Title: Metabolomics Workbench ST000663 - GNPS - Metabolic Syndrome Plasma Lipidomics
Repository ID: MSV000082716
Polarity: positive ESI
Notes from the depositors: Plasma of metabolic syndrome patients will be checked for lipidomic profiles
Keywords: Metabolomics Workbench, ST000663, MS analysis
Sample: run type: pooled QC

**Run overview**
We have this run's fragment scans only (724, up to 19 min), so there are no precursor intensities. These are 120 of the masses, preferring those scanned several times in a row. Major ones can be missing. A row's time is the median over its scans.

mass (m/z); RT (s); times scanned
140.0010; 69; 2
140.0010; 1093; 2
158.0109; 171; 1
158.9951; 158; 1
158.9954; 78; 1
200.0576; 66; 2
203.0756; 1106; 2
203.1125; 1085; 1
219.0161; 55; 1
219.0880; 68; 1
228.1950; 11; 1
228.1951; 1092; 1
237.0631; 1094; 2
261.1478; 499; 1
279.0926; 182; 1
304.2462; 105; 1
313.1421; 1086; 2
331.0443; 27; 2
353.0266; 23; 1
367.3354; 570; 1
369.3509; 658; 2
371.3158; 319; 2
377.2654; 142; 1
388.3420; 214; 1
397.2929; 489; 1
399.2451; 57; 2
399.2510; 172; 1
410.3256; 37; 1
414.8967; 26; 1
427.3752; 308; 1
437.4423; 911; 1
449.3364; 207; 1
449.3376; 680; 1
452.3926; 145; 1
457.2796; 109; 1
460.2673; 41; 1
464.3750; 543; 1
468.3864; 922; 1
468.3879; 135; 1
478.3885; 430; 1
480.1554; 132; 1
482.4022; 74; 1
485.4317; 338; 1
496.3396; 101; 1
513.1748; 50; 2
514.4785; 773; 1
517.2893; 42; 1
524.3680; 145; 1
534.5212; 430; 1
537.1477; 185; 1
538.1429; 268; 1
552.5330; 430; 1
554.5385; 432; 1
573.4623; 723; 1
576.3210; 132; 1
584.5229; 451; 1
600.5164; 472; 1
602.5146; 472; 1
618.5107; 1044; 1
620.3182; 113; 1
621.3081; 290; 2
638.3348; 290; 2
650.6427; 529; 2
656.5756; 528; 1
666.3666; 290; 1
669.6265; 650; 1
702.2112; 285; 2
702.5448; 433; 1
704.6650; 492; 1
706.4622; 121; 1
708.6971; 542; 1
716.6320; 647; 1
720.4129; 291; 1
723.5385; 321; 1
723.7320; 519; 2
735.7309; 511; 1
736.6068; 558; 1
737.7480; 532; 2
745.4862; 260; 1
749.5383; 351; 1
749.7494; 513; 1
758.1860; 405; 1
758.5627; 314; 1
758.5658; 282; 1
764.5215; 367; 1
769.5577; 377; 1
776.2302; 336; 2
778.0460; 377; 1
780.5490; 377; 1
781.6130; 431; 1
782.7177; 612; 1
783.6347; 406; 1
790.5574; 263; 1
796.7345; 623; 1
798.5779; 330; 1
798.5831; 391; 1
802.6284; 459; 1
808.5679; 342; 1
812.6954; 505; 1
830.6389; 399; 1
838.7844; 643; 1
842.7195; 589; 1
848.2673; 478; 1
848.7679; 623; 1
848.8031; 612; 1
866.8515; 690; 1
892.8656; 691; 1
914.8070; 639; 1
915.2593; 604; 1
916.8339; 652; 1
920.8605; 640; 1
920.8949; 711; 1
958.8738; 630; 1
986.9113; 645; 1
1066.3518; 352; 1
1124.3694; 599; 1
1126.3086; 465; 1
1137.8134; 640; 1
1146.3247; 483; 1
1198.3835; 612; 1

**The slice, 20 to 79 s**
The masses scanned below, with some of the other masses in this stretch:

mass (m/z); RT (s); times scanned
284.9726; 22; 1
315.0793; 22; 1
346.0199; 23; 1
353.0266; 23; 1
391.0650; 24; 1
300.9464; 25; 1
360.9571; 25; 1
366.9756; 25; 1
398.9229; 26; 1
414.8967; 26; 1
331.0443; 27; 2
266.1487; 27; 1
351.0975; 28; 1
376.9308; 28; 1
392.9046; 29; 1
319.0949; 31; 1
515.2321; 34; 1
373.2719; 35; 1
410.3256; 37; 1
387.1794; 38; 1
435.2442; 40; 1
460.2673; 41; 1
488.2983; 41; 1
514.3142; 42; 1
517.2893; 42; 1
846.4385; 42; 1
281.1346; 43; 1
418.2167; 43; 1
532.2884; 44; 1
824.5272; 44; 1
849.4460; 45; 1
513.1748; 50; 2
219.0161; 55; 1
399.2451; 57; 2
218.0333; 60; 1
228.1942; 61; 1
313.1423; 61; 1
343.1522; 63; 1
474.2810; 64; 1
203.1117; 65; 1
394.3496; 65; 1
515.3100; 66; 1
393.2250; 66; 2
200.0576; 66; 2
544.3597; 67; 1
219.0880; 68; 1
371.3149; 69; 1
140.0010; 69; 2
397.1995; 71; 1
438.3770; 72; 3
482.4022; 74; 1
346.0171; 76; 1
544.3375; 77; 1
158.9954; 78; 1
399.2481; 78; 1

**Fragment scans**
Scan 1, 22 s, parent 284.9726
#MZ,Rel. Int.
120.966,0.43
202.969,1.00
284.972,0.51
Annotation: Likely inorganic or metal-containing ion.

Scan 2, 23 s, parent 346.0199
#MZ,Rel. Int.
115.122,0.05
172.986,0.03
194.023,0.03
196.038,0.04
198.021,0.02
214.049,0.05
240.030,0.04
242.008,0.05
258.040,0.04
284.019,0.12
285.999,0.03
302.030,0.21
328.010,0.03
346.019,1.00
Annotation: Likely metal adduct ion.

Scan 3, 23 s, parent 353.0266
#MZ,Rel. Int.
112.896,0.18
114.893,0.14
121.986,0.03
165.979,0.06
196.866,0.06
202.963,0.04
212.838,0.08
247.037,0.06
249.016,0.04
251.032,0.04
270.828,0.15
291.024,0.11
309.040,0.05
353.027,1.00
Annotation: Likely inorganic or metal-containing ion. This scan alone may not settle the call.

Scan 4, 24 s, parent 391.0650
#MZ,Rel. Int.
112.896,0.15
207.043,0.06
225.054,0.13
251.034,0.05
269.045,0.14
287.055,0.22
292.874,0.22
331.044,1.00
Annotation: Losses from the precursor: C2H4O2 to 331.044. Tentative formulas, best first: C16H16NaO10+ 0.15.

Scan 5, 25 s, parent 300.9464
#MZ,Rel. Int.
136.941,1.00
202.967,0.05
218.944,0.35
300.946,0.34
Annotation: Likely inorganic or metal-containing ion.

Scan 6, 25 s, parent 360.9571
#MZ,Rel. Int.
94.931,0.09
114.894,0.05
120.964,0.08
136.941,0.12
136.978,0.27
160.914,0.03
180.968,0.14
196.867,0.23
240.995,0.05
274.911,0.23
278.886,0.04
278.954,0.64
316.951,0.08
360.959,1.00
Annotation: Likely inorganic or metal-containing ion.

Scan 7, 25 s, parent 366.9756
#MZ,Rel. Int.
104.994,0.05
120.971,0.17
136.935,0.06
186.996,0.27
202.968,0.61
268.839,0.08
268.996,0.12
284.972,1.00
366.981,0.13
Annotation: Likely inorganic or metal-containing ion.

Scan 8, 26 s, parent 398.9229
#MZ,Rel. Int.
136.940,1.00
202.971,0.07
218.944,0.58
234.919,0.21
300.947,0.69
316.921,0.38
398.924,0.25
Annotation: Likely inorganic or metal-containing ion.

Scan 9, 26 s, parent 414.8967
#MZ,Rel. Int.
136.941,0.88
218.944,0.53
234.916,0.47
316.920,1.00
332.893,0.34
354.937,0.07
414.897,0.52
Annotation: Likely inorganic or metal-containing ion.

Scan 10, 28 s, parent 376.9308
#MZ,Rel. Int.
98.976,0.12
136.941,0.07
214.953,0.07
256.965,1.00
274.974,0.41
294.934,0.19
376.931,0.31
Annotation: Likely inorganic or metal-containing ion.

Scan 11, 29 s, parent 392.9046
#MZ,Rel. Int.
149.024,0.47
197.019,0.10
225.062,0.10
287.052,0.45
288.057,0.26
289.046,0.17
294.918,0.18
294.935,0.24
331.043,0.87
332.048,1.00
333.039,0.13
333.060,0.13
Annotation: Likely inorganic or metal-containing ion. This scan alone may not settle the call.

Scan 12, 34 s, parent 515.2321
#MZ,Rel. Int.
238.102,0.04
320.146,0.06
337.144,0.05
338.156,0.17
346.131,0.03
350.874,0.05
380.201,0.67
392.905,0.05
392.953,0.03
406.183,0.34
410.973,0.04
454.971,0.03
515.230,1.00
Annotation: C31H32FN2O4+; most likely C31H31FN2O4 as [M+H]+. No structure assigned. This scan alone may not settle the call.
Chance of each structure for C31H31FN2O4 [M+H]+:
12% CC(C)c1c(C(=O)Nc2ccc(O)cc2)c(-c2ccccc2)c(-c2ccc(F)cc2)n1CCCCC(=O)O (in silico)
88% something else
Annotated peaks:
m/z 238.102 C16H13FN+
m/z 320.146 C21H19FNO+
m/z 337.144 C21H21O4+
m/z 515.230 precursor

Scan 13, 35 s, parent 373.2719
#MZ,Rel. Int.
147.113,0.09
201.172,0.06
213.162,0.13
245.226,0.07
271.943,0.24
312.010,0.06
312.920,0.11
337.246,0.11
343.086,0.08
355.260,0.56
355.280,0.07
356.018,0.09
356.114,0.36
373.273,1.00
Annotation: The ion is C24H37O3+.

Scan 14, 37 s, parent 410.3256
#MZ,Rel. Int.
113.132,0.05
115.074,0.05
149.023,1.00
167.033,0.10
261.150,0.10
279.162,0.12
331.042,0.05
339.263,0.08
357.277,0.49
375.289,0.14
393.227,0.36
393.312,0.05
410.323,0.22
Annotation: [M+NH4]+ of C24H40O4; a weak lead is ChenoDeoxyCholic acid, CC(CCC(=O)O)C1CCC2C3C(O)CC4CC(O)CCC4(C)C3CCC12C or something close to it.
Chance of each structure for C24H40O4 [M+NH4]+:
5% ChenoDeoxyCholic acid, CC(CCC(=O)O)C1CCC2C3C(O)CC4CC(O)CCC4(C)C3CCC12C
4% CC(CCC(=O)O)C1CCC2C3CCC4CCC(O)C(O)C4(C)C3CCC12C
3% Hyodeoxycholic acid, CC(CCC(=O)O)C1CCC2C3CC(O)C4CC(O)CCC4(C)C3CCC12C
88% something else
Annotated peaks:
m/z 113.132 C8H17+
m/z 149.023 C8H5O3+
m/z 167.033 C8H7O4+
m/z 357.277 C24H37O2+
m/z 375.289 C24H39O3+
m/z 410.323 precursor

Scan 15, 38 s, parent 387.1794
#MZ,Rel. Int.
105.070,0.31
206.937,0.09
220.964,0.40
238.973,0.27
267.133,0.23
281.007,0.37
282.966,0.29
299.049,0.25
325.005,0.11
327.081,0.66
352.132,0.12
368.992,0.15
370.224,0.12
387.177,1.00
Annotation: The ion is C22H27O6+. This scan alone may not settle the call. Some main peaks are unassigned, so the spectrum may be mixed.

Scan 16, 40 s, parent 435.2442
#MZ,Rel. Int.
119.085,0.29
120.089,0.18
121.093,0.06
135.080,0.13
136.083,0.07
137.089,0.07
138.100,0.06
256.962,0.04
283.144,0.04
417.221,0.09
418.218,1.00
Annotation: Losses from the precursor: NH3 to 418.218.

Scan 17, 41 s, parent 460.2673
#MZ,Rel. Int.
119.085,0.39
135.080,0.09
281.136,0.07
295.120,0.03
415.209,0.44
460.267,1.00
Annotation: Ion formula probably C26H38NO6+.
Annotated peaks:
m/z 119.085 C9H11+
m/z 135.080 C9H11O+
m/z 415.209 C24H31O6+
m/z 460.267 precursor

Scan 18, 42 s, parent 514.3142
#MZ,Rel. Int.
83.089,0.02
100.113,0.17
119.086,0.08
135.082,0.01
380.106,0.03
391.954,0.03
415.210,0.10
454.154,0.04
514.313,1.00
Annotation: Fragments with one fitting formula: 135.082 C9H11O+, 119.086 C9H11+, 100.113 C6H14N+. Tentative formulas, best first: C30H44NO6+ 0.32.

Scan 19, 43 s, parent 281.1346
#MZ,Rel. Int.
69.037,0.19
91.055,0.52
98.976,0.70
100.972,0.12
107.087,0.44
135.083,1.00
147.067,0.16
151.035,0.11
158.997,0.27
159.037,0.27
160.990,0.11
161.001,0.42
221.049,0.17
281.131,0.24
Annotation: Fragments with one fitting formula: 107.087 C8H11+, 91.055 C7H7+.

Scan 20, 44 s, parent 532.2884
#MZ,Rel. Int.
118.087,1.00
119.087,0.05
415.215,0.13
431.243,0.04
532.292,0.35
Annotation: Fragments with one fitting formula: 118.087 C5H12NO2+. Tentative formulas, best first: C29H42NO8+ 0.44.

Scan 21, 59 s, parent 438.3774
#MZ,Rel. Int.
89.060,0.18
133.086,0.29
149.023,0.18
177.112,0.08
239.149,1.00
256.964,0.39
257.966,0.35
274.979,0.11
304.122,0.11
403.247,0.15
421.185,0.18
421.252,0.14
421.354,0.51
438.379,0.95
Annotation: C23H52NO6+; most likely C23H48O6 as [M+NH4]+. No structure assigned.
Chance of each structure for C23H48O6 [M+NH4]+:
15% 2-[2-[2-[2-(2-tridecoxyethoxy)ethoxy]ethoxy]ethoxy]ethanol, CCCCCCCCCCCCCOCCOCCOCCOCCOCCO
8% CCCCCCCCCCCC(C)OCCOCCOCCOCCOCCO (in silico)
3% CC(C)CC(C)CCCC(C)CCOCCOCCOCCOCCOCCO
74% something else
Annotated peaks:
m/z 239.149 C10H23O6+
m/z 421.354 C23H49O6+
m/z 438.379 precursor

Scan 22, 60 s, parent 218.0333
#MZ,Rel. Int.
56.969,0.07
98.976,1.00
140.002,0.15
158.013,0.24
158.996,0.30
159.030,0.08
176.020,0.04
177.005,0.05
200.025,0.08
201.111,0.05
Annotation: Likely calcium adduct ion: CaC6H12NO5+.

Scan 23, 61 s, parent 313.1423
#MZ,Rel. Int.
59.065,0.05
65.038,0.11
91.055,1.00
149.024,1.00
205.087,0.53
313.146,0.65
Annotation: [M+H]+ of C19H20O4; probably Benzyl butyl phthalate, CCCCOC(=O)c1ccccc1C(=O)OCc1ccccc1 or a near isomer.
Chance of each structure for C19H20O4 [M+H]+:
45% Benzyl butyl phthalate, CCCCOC(=O)c1ccccc1C(=O)OCc1ccccc1
55% something else
Annotated peaks:
m/z 65.038 C5H5+
m/z 91.055 C7H7+
m/z 149.024 C8H5O3+
m/z 205.087 C12H13O3+
m/z 313.146 precursor

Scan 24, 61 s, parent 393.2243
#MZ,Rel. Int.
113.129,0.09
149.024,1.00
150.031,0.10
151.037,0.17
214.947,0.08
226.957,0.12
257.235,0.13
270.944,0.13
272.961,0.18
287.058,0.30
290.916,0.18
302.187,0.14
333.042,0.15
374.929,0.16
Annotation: Ion formula probably C22H33O6+. This scan alone may not settle the call.

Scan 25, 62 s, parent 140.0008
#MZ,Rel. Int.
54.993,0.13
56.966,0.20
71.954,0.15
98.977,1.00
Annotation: Likely inorganic or metal-containing ion.

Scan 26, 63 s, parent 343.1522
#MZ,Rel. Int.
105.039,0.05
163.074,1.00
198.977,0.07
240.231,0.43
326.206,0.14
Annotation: Ion formula probably C20H23O5+.
Chance of each structure for C20H22O5 [M+H]+:
31% Di(propylene glycol) dibenzoate, CC(COCC(C)OC(=O)c1ccccc1)OC(=O)c1ccccc1
69% something else
Annotated peaks:
m/z 163.074 C10H11O2+

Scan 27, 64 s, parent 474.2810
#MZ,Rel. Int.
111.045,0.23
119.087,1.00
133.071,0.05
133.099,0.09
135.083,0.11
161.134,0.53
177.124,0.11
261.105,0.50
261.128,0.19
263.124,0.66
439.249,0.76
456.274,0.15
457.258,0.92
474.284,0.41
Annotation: Ion formula probably C27H40NO6+.
Annotated peaks:
m/z 111.045 C6H7O2+
m/z 119.087 C9H11+
m/z 161.134 C12H17+
m/z 439.249 C27H35O5+
m/z 456.274 C27H38NO5+
m/z 457.258 C27H37O6+
m/z 474.284 precursor

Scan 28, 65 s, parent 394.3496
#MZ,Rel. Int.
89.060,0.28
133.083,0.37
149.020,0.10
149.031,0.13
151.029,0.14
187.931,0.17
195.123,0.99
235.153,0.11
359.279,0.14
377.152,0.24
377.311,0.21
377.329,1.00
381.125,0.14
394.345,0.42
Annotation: Ion formula probably C21H48NO5+. This spectrum alone may not be enough to confirm it.
Annotated peaks:
m/z 195.123 C8H19O5+
m/z 377.329 C21H45O5+

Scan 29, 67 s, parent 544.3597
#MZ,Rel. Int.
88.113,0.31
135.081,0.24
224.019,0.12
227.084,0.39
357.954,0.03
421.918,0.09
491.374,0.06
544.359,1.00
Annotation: Fragments with one fitting formula: 135.081 C9H11O+, 88.113 C5H14N+.

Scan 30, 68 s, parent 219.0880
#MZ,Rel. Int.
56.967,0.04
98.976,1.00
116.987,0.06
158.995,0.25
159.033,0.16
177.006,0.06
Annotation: Likely metal adduct ion.

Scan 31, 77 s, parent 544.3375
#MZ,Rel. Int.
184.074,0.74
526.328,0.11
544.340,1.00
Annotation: A weak lead: LPC 20:4, C28H50NO7P, [M+H]+.
Annotated peaks:
m/z 184.074 C5H15NO4P+
m/z 526.328 C28H49NO6P+
m/z 544.340 precursor

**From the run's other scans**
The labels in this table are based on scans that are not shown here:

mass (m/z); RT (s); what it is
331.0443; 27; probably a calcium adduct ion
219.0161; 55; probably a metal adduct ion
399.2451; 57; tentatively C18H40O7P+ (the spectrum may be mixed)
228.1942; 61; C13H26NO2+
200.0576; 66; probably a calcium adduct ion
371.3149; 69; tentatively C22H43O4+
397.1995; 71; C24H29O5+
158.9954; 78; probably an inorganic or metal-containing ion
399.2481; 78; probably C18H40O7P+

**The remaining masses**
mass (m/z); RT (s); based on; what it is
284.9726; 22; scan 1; probably an inorganic or metal-containing ion
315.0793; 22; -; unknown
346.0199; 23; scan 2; probably a metal adduct ion
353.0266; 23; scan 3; probably an inorganic or metal-containing ion
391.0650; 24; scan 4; unknown
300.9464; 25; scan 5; probably an inorganic or metal-containing ion
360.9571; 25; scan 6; probably an inorganic or metal-containing ion
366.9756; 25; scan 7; probably an inorganic or metal-containing ion
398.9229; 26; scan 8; probably an inorganic or metal-containing ion
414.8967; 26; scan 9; probably an inorganic or metal-containing ion
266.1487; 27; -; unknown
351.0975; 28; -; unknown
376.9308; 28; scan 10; probably an inorganic or metal-containing ion
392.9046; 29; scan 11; probably an inorganic or metal-containing ion
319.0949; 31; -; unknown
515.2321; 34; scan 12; probably C31H31FN2O4 [M+H]+
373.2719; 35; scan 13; probably C24H37O3+
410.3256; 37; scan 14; tentatively ChenoDeoxyCholic acid or an isomer, C24H40O4 [M+NH4]+
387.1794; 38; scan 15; probably C22H27O6+ (the spectrum may be mixed)
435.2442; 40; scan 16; unknown
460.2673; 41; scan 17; tentatively C26H38NO6+
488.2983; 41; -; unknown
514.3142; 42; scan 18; unknown
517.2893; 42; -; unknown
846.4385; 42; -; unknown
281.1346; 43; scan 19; unknown
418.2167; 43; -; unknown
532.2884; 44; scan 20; unknown
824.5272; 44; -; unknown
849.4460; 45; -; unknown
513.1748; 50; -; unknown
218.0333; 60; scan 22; probably a calcium adduct ion
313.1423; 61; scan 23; likely Benzyl butyl phthalate or an isomer, C19H20O4 [M+H]+, usually a lab contaminant
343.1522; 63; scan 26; tentatively C20H23O5+
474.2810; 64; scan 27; tentatively C27H40NO6+
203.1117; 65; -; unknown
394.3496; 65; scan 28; tentatively C21H48NO5+
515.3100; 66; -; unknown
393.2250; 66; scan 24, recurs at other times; tentatively C22H33O6+ (perhaps background, or a peak's tail)
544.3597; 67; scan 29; unknown
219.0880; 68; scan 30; probably a metal adduct ion
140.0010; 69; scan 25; probably an inorganic or metal-containing ion
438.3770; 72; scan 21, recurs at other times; probably C23H48O6 [M+NH4]+ (perhaps background, or a peak's tail)
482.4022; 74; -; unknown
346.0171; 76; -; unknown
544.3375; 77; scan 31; tentatively LPC 20:4, C28H50NO7P [M+H]+